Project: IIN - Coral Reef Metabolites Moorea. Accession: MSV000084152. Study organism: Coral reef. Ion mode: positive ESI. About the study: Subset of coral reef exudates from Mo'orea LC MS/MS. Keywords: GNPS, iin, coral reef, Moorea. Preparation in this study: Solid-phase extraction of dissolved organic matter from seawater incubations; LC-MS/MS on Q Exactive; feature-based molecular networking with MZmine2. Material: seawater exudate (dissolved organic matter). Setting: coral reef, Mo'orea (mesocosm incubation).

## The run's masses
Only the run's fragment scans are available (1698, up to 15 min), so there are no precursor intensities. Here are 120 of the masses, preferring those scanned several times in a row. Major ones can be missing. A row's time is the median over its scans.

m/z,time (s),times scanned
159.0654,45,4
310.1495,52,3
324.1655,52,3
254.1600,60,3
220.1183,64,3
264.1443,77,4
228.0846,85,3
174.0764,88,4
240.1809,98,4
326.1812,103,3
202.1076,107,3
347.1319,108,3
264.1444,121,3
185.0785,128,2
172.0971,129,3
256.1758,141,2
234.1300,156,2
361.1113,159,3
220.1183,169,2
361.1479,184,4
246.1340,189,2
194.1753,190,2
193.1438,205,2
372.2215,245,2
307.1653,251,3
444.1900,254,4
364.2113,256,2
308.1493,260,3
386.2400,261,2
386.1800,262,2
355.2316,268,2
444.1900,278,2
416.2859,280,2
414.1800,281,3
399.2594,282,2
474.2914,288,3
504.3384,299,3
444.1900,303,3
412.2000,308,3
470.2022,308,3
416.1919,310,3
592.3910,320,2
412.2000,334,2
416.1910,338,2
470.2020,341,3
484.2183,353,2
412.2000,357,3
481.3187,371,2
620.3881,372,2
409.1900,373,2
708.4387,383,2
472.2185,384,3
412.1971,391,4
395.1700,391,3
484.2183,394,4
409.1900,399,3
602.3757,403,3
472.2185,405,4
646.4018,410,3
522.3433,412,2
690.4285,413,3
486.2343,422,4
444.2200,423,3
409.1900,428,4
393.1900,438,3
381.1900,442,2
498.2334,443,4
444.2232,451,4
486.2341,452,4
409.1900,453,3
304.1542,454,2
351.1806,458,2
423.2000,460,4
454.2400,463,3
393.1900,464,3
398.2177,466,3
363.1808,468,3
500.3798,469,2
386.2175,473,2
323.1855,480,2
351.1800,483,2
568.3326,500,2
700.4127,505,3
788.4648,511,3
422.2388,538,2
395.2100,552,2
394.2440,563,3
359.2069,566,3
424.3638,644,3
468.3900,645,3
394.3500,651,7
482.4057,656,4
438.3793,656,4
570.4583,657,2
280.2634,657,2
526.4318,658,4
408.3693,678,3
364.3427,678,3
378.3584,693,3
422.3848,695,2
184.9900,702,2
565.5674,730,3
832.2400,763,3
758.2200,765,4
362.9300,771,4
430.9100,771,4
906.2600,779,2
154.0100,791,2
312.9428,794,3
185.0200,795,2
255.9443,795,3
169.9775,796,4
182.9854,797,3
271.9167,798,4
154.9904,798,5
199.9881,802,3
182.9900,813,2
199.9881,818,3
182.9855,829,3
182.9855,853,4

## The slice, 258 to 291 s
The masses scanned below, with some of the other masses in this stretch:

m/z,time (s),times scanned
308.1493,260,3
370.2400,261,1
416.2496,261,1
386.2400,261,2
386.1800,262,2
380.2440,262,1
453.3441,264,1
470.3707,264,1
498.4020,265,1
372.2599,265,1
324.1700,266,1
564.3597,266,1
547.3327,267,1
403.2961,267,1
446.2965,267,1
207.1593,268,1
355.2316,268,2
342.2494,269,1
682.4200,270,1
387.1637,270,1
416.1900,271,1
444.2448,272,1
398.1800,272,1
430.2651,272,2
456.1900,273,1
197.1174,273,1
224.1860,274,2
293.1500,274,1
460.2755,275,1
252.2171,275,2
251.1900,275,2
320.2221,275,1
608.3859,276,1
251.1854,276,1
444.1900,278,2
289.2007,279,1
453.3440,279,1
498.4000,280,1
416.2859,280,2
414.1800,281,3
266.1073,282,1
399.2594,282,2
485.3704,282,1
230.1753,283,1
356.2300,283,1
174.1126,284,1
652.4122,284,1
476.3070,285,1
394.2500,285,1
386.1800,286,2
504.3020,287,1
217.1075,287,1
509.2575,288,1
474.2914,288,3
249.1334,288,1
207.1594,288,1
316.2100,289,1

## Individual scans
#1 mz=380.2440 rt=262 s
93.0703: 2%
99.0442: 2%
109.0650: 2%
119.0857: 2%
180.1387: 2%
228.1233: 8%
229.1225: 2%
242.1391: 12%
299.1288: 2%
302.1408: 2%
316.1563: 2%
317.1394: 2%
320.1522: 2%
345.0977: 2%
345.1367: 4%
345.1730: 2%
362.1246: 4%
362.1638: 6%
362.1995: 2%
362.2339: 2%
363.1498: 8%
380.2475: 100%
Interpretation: Neutral losses: H2O to 362.2339. Fragments with one fitting formula: 119.0857 C9H11+, 109.0650 C7H9O+, 99.0442 C5H7O2+, 93.0703 C7H9+.

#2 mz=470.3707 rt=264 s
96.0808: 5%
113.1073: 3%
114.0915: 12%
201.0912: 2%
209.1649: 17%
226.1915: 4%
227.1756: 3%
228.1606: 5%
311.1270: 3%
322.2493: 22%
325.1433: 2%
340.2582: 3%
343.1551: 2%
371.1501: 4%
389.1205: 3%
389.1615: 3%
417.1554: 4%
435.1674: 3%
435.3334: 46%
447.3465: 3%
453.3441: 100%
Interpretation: Tentatively O=C1CCCCCNC(=O)CCCCCNC(=O)CCCCCNC(=O)CCCCCN1 (C24H44N4O4, [M+NH4]+).
Structure candidates for C24H44N4O4 [M+NH4]+, most likely first: 0.61 O=C1CCCCCNC(=O)CCCCCNC(=O)CCCCCNC(=O)CCCCCN1; 0.39 other
Fragment ions: 453.3441: C24H45N4O4+; 435.3334: C24H43N4O3+; 322.2493: C18H32N3O2+; 228.1606: C12H22NO3+; 226.1915: C12H24N3O+; 209.1649: C12H21N2O+; 114.0915: C6H12NO+; 96.0808: C6H10N+

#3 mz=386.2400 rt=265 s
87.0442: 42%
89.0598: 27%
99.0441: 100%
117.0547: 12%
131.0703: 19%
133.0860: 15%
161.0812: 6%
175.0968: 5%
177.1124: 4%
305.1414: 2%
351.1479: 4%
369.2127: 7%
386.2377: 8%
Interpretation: C16H36NO9+; most likely C16H32O9 as [M+NH4]+. No structure assigned.
Structure candidates for C16H32O9 [M+NH4]+, most likely first: 0.27 COC(=O)CCOCCOCCOCCOCCOCCOCCO; 0.73 other
Fragment ions: 386.2377: C16H36NO9+ (precursor); 369.2127: C16H33O9+; 175.0968: C8H15O4+; 161.0812: C7H13O4+; 133.0860: C6H13O3+; 131.0703: C6H11O3+; 117.0547: C5H9O3+; 99.0441: C5H7O2+; 89.0598: C4H9O2+; 87.0442: C4H7O2+

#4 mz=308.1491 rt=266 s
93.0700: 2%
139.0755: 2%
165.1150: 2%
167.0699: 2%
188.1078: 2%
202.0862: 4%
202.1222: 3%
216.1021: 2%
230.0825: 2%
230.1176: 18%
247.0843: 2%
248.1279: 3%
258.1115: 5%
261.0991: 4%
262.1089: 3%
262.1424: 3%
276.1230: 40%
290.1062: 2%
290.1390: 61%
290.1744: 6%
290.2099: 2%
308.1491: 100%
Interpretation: C16H22NO5+; most likely C16H21NO5 as [M+H]+. No structure assigned.
Fragment ions: 308.1491: C16H22NO5+ (precursor); 290.1390: C16H20NO4+; 276.1230: C15H18NO4+; 248.1279: C14H18NO3+; 230.1176: C14H16NO2+; 202.1222: C13H16NO+; 202.0862: C12H12NO2+

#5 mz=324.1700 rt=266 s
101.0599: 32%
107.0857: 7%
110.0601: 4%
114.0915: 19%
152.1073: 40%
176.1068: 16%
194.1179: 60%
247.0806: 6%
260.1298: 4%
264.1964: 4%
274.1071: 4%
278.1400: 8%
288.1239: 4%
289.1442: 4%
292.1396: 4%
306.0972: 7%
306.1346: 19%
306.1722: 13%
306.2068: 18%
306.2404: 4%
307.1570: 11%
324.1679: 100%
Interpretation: Fragments with one fitting formula: 152.1073 C9H14NO+, 114.0915 C6H12NO+, 110.0601 C6H8NO+, 107.0857 C8H11+, 101.0599 C5H9O2+.

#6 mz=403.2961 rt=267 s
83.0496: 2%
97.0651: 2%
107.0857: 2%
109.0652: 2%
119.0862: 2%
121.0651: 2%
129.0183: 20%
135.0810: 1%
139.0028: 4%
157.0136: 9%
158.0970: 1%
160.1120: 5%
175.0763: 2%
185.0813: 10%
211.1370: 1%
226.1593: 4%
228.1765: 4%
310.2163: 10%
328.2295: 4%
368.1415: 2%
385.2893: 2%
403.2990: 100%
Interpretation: Fragments with one fitting formula: 160.1120 C11H14N+, 158.0970 C11H12N+, 157.0136 C6H5O5+, 135.0810 C9H11O+, 129.0183 C5H5O4+, 121.0651 C8H9O+, 119.0862 C9H11+, 109.0652 C7H9O+, 107.0857 C8H11+, 97.0651 C6H9O+, 83.0496 C5H7O+.

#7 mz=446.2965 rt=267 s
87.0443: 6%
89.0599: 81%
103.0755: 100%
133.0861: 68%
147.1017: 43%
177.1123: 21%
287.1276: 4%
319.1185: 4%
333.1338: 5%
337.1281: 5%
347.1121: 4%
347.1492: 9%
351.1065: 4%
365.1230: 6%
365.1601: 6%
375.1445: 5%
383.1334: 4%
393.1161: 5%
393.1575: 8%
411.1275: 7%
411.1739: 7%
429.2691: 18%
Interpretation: C19H44NO10+; most likely C19H40O10 as [M+NH4]+. No structure assigned.
Structure candidates for C19H40O10 [M+NH4]+, most likely first: 0.25 nonaethylene glycol monomethyl ether, COCCOCCOCCOCCOCCOCCOCCOCCOCCO; 0.75 other
Fragment ions: 429.2691: C19H41O10+; 177.1123: C8H17O4+; 147.1017: C7H15O3+; 133.0861: C6H13O3+; 103.0755: C5H11O2+; 89.0599: C4H9O2+; 87.0443: C4H7O2+

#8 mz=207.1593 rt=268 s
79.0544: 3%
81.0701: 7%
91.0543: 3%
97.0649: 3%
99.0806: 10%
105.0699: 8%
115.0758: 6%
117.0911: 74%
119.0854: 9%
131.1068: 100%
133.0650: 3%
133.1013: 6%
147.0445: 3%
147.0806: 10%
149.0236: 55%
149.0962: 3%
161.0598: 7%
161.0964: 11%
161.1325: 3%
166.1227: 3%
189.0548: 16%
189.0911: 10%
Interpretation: C10H23O4+; most likely C10H22O4 as [M+H]+. No structure assigned.
Fragment ions: 131.1068: C7H15O2+; 119.0854: C9H11+; 117.0911: C6H13O2+; 105.0699: C8H9+; 99.0806: C6H11O+; 81.0701: C6H9+

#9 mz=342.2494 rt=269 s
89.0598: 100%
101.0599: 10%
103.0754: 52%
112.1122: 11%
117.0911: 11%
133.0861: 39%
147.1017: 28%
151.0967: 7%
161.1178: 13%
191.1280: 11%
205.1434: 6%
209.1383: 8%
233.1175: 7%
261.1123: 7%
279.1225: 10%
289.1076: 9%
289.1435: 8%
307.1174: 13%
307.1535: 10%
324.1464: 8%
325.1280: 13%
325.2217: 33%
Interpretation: C15H36NO7+; most likely C15H32O7 as [M+NH4]+. No structure assigned.
Fragment ions: 325.2217: C15H33O7+; 209.1383: C9H21O5+; 161.1178: C8H17O3+; 151.0967: C6H15O4+; 147.1017: C7H15O3+; 133.0861: C6H13O3+; 117.0911: C6H13O2+; 103.0754: C5H11O2+; 101.0599: C5H9O2+; 89.0598: C4H9O2+

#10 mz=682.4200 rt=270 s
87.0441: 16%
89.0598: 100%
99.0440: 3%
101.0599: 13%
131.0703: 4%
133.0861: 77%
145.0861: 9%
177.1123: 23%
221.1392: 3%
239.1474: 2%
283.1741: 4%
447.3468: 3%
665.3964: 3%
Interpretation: C29H64NO16+; most likely C29H60O16 as [M+NH4]+. No structure assigned.
Structure candidates for C29H60O16 [M+NH4]+, most likely first: 0.09 OCCOCCOCCOCCOCCOCCOCCOCC(O)COCCOCCOCCOCCOCCOCCO (in silico); 0.05 COC(O)COCCOCCOCCOCCOCCOCCOCCOCCOCCOCCOCCOCCOCCO; 0.03 OCCOCCOCCOCCOCCOCCOCC(O)CC(O)COCCOCCOCCOCCOCCOCCO (in silico); 0.83 other
Fragment ions: 177.1123: C8H17O4+; 145.0861: C7H13O3+; 133.0861: C6H13O3+; 101.0599: C5H9O2+; 89.0598: C4H9O2+; 87.0441: C4H7O2+

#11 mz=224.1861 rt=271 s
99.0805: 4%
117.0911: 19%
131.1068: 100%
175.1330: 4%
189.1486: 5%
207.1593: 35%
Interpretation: C10H26NO4+; most likely C10H22O4 as [M+NH4]+. No structure assigned. Likely class: Organooxygen compounds.
Structure candidates for C10H22O4 [M+NH4]+, most likely first: 0.08 COCC(C)OCC(C)OCC(C)O; 0.07 3-[3-(3-methoxypropoxy)propoxy]propan-1-ol, COCCCOCCCOCCCO; 0.07 1-[1-(2-methoxypropoxy)propan-2-yloxy]propan-2-ol, COC(C)COCC(C)OCC(C)O; 0.03 1-[2-(2-methoxypropoxy)propoxy]propan-2-ol, COC(C)COC(C)COCC(C)O; 0.75 other
Fragment ions: 207.1593: C10H23O4+; 189.1486: C10H21O3+; 131.1068: C7H15O2+; 117.0911: C6H13O2+

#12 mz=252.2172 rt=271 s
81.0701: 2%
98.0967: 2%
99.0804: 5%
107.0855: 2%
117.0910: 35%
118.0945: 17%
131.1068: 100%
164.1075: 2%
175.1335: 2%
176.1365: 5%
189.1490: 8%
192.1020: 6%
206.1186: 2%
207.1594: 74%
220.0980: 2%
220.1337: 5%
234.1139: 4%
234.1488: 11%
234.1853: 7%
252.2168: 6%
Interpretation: C12H30NO4+; most likely C12H26O4 as [M+NH4]+. No structure assigned.
Fragment ions: 252.2168: C12H30NO4+ (precursor); 207.1594: C10H23O4+; 189.1490: C10H21O3+; 131.1068: C7H15O2+; 117.0910: C6H13O2+; 99.0804: C6H11O+

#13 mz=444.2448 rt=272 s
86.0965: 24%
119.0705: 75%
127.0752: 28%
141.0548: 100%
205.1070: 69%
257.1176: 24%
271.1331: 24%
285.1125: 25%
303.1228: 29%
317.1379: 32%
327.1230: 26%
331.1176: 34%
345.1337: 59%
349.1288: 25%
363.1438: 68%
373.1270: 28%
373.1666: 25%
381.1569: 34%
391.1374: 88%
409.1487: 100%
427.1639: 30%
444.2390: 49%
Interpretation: Fragments with one fitting formula: 141.0548 C7H9O3+, 119.0705 C5H11O3+, 86.0965 C5H12N+.

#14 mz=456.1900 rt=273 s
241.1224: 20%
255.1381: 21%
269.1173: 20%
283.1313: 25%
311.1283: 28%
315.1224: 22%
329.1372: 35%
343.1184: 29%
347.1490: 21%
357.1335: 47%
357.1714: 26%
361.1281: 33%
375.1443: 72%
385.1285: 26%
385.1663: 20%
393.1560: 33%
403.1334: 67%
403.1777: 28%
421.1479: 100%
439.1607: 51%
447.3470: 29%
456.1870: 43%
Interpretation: No confident match or formula.

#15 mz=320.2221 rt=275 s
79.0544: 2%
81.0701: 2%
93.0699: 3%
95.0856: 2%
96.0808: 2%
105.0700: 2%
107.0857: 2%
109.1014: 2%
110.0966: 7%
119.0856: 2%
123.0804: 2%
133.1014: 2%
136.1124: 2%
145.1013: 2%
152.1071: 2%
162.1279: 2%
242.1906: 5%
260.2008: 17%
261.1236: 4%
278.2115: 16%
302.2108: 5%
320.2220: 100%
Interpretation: The ion is C19H30NO3+.
Fragment ions: 320.2220: C19H30NO3+ (precursor); 302.2108: C19H28NO2+; 278.2115: C17H28NO2+; 260.2008: C17H26NO+; 242.1906: C17H24N+; 162.1279: C11H16N+; 152.1071: C9H14NO+; 145.1013: C11H13+; 136.1124: C9H14N+; 133.1014: C10H13+; 123.0804: C8H11O+; 119.0856: C9H11+; 110.0966: C7H12N+; 109.1014: C8H13+; 107.0857: C8H11+; 105.0700: C8H9+; 96.0808: C6H10N+; 95.0856: C7H11+; 93.0699: C7H9+; 81.0701: C6H9+; 79.0544: C6H7+

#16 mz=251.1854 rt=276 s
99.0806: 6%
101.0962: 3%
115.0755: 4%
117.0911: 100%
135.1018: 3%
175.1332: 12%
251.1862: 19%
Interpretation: C12H27O5+; most likely C12H26O5 as [M+H]+. No structure assigned.
Structure candidates for C12H26O5 [M+H]+, most likely first: 0.29 CC(O)COCC(C)OC(C)COCC(C)O; 0.18 Tetrapropylene glycol, CC(O)COC(C)COC(C)COC(C)CO; 0.17 CC(O)COC(C)COCC(C)OCC(C)O; 0.09 1-[2-[2-(2-hydroxypropoxy)propoxy]propoxy]propan-2-ol, CC(O)COCC(C)OCC(C)OCC(C)O; 0.09 3-[3-[3-(3-hydroxypropoxy)propoxy]propoxy]propan-1-ol, OCCCOCCCOCCCOCCCO; 0.18 other
Fragment ions: 251.1862: C12H27O5+ (precursor); 175.1332: C9H19O3+; 117.0911: C6H13O2+; 115.0755: C6H11O2+; 99.0806: C6H11O+

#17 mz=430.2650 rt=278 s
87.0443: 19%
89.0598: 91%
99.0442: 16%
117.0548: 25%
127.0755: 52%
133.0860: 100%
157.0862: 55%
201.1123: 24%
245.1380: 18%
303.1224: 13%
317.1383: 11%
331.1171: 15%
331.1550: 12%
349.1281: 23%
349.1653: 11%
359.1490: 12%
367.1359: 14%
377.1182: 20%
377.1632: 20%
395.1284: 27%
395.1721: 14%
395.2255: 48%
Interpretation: C18H40NO10+; most likely C18H36O10 as [M+NH4]+. No structure assigned.
Fragment ions: 201.1123: C10H17O4+; 157.0862: C8H13O3+; 133.0860: C6H13O3+; 127.0755: C7H11O2+; 117.0548: C5H9O3+; 99.0442: C5H7O2+; 89.0598: C4H9O2+; 87.0443: C4H7O2+

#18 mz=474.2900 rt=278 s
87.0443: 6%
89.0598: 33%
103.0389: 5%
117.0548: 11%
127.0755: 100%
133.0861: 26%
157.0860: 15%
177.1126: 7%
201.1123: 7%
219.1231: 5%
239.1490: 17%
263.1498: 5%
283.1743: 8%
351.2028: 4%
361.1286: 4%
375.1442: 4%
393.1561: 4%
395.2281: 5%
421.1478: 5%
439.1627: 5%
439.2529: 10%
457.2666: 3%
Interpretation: C20H44NO11+; most likely C20H40O11 as [M+NH4]+. No structure assigned.
Fragment ions: 439.2529: C20H39O10+; 395.2281: C18H35O9+; 283.1743: C12H27O7+; 239.1490: C10H23O6+; 219.1231: C10H19O5+; 201.1123: C10H17O4+; 177.1126: C8H17O4+; 157.0860: C8H13O3+; 133.0861: C6H13O3+; 127.0755: C7H11O2+; 117.0548: C5H9O3+; 103.0389: C4H7O3+; 89.0598: C4H9O2+; 87.0443: C4H7O2+

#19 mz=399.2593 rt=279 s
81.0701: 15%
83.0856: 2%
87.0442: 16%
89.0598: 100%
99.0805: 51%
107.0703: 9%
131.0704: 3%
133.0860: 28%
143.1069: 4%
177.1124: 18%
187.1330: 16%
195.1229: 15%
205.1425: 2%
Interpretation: The ion is C18H39O9+.
Fragment ions: 195.1229: C8H19O5+; 187.1330: C10H19O3+; 177.1124: C8H17O4+; 143.1069: C8H15O2+; 133.0860: C6H13O3+; 107.0703: C4H11O3+; 99.0805: C6H11O+; 89.0598: C4H9O2+; 87.0442: C4H7O2+; 81.0701: C6H9+

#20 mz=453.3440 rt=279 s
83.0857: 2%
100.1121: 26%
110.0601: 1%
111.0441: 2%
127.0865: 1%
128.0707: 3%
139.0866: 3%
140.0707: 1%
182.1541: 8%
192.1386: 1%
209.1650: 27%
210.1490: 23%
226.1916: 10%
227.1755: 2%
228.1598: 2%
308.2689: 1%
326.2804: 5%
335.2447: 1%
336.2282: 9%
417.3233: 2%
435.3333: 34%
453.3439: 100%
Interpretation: The ion is C24H45N4O4+. Likely class: Lactams.
Fragment ions: 453.3439: C24H45N4O4+ (precursor); 435.3333: C24H43N4O3+; 417.3233: C24H41N4O2+; 336.2282: C18H30N3O3+; 335.2447: C18H31N4O2+; 326.2804: C18H36N3O2+; 228.1598: C12H22NO3+; 227.1755: C12H23N2O2+; 226.1916: C12H24N3O+; 210.1490: C12H20NO2+; 209.1650: C12H21N2O+; 182.1541: C11H20NO+; 139.0866: C7H11N2O+; 128.0707: C6H10NO2+; 127.0865: C6H11N2O+; 111.0441: C6H7O2+; 100.1121: C6H14N+; 83.0857: C6H11+

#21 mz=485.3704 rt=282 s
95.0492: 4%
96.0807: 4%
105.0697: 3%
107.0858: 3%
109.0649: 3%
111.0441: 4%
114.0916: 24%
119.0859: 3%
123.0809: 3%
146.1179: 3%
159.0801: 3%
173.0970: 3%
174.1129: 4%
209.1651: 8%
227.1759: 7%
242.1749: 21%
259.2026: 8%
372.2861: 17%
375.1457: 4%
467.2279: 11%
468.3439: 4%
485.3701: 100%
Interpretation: Ion formula probably C25H49N4O5+.
Fragment ions: 485.3701: C25H49N4O5+ (precursor); 468.3439: C25H46N3O5+; 372.2861: C19H38N3O4+; 259.2026: C13H27N2O3+; 242.1749: C13H24NO3+; 227.1759: C12H23N2O2+; 209.1651: C12H21N2O+; 174.1129: C8H16NO3+; 173.0970: C12H13O+; 159.0801: C11H11O+; 146.1179: C7H16NO2+; 123.0809: C8H11O+; 119.0859: C9H11+; 114.0916: C6H12NO+; 111.0441: C6H7O2+; 109.0649: C7H9O+; 107.0858: C8H11+; 105.0697: C8H9+; 96.0807: C6H10N+; 95.0492: C6H7O+

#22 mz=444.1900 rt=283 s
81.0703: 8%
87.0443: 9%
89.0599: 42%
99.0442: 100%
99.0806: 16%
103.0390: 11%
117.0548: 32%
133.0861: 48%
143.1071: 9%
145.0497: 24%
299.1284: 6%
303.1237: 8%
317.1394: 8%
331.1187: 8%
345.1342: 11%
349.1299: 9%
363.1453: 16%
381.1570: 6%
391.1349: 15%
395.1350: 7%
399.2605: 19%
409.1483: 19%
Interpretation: Formula candidates: C19H31N3O7P+, score 0.72. If right, neutral C19H30N3O7P, [M+H]+. Assuming C19H31N3O7P+: fragments: 381.1570 C18H26N2O5P+, 299.1284 C18H19O4+, 145.0497 C6H9O4+, 143.1071 C8H15O2+, 133.0861 C6H13O3+, 117.0548 C5H9O3+, 103.0390 C4H7O3+, 99.0806 C6H11O+, 99.0442 C5H7O2+, 89.0599 C4H9O2+, 87.0443 C4H7O2+, 81.0703 C6H9+.

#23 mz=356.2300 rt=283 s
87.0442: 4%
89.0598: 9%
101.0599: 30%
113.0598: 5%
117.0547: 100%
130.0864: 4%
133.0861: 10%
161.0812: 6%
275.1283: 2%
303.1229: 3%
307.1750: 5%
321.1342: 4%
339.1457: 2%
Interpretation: C15H34NO8+; most likely C15H30O8 as [M+NH4]+. No structure assigned.
Structure candidates for C15H30O8 [M+NH4]+, most likely first: 0.12 COC1COCCOCCOCCOCCOCCOCCO1 (in silico); 0.88 other
Fragment ions: 307.1750: C14H27O7+; 161.0812: C7H13O4+; 133.0861: C6H13O3+; 117.0547: C5H9O3+; 113.0598: C6H9O2+; 101.0599: C5H9O2+; 89.0598: C4H9O2+

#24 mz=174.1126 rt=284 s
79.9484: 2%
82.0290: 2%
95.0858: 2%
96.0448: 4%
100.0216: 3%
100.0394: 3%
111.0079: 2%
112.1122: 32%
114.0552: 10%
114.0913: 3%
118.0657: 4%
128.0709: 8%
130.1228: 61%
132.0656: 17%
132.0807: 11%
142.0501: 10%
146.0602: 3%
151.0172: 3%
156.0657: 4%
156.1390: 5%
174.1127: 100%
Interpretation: The ion is C8H16NO3+. May be an in-source fragment.
Fragment ions: 174.1127: C8H16NO3+ (precursor); 132.0656: C5H10NO3+; 130.1228: C7H16NO+; 128.0709: C6H10NO2+; 114.0913: C6H12NO+; 114.0552: C5H8NO2+; 112.1122: C7H14N+; 100.0394: C4H6NO2+; 96.0448: C5H6NO+

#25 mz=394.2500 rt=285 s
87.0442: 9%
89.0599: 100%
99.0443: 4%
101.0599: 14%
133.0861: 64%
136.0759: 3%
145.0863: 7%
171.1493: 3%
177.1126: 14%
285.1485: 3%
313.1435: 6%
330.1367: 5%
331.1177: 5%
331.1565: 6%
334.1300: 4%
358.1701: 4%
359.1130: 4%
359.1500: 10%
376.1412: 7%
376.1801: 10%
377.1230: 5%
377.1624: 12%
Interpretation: Fragments with one fitting formula: 145.0863 C7H13O3+, 133.0861 C6H13O3+, 101.0599 C5H9O2+, 89.0599 C4H9O2+, 87.0442 C4H7O2+.

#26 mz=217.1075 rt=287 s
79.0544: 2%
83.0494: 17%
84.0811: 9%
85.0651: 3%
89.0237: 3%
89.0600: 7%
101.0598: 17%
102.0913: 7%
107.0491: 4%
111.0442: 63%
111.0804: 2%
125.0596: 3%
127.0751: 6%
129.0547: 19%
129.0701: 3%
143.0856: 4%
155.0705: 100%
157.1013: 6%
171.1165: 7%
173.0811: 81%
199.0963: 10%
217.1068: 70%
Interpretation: The ion is C10H17O5+.
Fragment ions: 217.1068: C10H17O5+ (precursor); 199.0963: C10H15O4+; 173.0811: C8H13O4+; 155.0705: C8H11O3+; 129.0547: C6H9O3+; 127.0751: C7H11O2+; 111.0442: C6H7O2+; 101.0598: C5H9O2+; 89.0600: C4H9O2+; 83.0494: C5H7O+

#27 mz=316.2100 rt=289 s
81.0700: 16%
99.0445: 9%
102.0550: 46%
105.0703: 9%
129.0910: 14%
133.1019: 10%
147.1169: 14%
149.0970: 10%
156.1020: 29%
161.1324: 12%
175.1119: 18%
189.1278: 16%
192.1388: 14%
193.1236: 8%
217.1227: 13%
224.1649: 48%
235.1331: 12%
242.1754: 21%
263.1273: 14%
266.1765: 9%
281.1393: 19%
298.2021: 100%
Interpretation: Fragments with one fitting formula: 161.1324 C12H17+, 156.1020 C8H14NO2+, 147.1169 C11H15+, 133.1019 C10H13+, 129.0910 C7H13O2+, 105.0703 C8H9+, 102.0550 C4H8NO2+, 99.0445 C5H7O2+, 81.0700 C6H9+.

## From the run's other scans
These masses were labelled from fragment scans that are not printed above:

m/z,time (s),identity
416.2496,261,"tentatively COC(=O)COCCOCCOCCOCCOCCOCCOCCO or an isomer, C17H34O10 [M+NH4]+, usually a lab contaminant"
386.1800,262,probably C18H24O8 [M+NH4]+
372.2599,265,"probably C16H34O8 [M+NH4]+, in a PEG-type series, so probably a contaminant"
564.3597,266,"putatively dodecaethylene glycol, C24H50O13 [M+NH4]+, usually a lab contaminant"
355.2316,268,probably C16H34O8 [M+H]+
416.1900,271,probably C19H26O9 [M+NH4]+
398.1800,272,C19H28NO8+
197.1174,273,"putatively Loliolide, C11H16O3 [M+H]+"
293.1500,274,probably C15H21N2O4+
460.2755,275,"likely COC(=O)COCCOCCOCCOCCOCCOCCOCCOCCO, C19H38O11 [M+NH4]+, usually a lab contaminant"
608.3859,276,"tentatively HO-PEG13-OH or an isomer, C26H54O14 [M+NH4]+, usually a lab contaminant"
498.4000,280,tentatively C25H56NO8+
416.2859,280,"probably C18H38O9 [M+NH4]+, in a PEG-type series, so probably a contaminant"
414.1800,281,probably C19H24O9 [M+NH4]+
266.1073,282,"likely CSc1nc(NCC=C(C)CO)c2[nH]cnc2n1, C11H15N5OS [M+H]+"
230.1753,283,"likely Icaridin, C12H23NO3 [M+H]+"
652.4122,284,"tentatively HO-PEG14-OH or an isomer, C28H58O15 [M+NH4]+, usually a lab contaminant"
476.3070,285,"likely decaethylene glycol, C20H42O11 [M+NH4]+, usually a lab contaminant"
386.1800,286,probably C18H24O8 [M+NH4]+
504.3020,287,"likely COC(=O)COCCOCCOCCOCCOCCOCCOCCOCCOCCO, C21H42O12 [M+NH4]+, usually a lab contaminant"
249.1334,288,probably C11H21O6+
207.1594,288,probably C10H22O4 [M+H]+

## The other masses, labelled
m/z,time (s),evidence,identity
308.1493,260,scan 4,probably C16H21NO5 [M+H]+
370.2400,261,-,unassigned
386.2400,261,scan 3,"probably C16H32O9 [M+NH4]+, in a PEG-type series, so probably a contaminant"
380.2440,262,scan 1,unassigned
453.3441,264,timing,"probably [M+H]+ of the molecule that gives 470.3707 (tentatively O=C1CCCCCNC(=O)CCCCCNC(=O)CCCCCNC(=O)CCCCCN1), usually a lab contaminant"
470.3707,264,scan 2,"tentatively O=C1CCCCCNC(=O)CCCCCNC(=O)CCCCCNC(=O)CCCCCN1, C24H44N4O4 [M+NH4]+, usually a lab contaminant"
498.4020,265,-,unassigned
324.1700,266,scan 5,unassigned
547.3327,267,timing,"probably [M+H]+ of the molecule that gives 564.3597 (putatively dodecaethylene glycol), usually a lab contaminant"
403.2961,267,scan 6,unassigned
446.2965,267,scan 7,probably C19H40O10 [M+NH4]+
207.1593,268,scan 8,probably C10H22O4 [M+H]+
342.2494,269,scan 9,probably C15H32O7 [M+NH4]+
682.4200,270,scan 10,probably C29H60O16 [M+NH4]+
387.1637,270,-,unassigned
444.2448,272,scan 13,unassigned
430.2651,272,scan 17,"probably C18H36O10 [M+NH4]+, in a PEG-type series, so probably a contaminant"
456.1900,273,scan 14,unassigned
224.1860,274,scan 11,probably C10H22O4 [M+NH4]+
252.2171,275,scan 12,probably C12H26O4 [M+NH4]+
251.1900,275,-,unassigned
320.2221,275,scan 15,C19H30NO3+
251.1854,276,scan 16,probably C12H26O5 [M+H]+
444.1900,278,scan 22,unassigned
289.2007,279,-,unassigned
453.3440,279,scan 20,C24H45N4O4+
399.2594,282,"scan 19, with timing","probably [M+H]+ of the molecule that gives 416.2859 (C18H38O9), in a PEG-type series, so probably a contaminant"
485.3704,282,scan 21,tentatively C25H49N4O5+
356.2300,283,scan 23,probably C15H30O8 [M+NH4]+
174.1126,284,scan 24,probably C8H16NO3+
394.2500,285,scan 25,unassigned
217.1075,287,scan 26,C10H17O5+
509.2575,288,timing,"probably [M+Na]+ of the molecule that gives 504.3020 (likely COC(=O)COCCOCCOCCOCCOCCOCCOCCOCCOCCO), usually a lab contaminant"
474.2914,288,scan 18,"probably C20H40O11 [M+NH4]+, in a PEG-type series, so probably a contaminant"
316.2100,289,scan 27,unassigned

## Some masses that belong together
- At 264 s, 2 masses probably come from one molecule, tentatively O=C1CCCCCNC(=O)CCCCCNC(=O)CCCCCNC(=O)CCCCCN1 (C24H44N4O4), usually a lab contaminant: 470.3707 [M+NH4]+ and 453.3441 [M+H]+.
- At 266 s, 2 masses probably come from one molecule, putatively dodecaethylene glycol (C24H50O13), usually a lab contaminant: 564.3597 [M+NH4]+ and 547.3327 [M+H]+.
- At 280 s, 2 masses probably come from one molecule, C18H38O9, in a PEG-type series, so probably a contaminant: 416.2859 [M+NH4]+ and 399.2594 [M+H]+.
- At 287 s, 2 masses probably come from one molecule, likely COC(=O)COCCOCCOCCOCCOCCOCCOCCOCCOCCO (C21H42O12), usually a lab contaminant: 504.3020 [M+NH4]+ and 509.2575 [M+Na]+.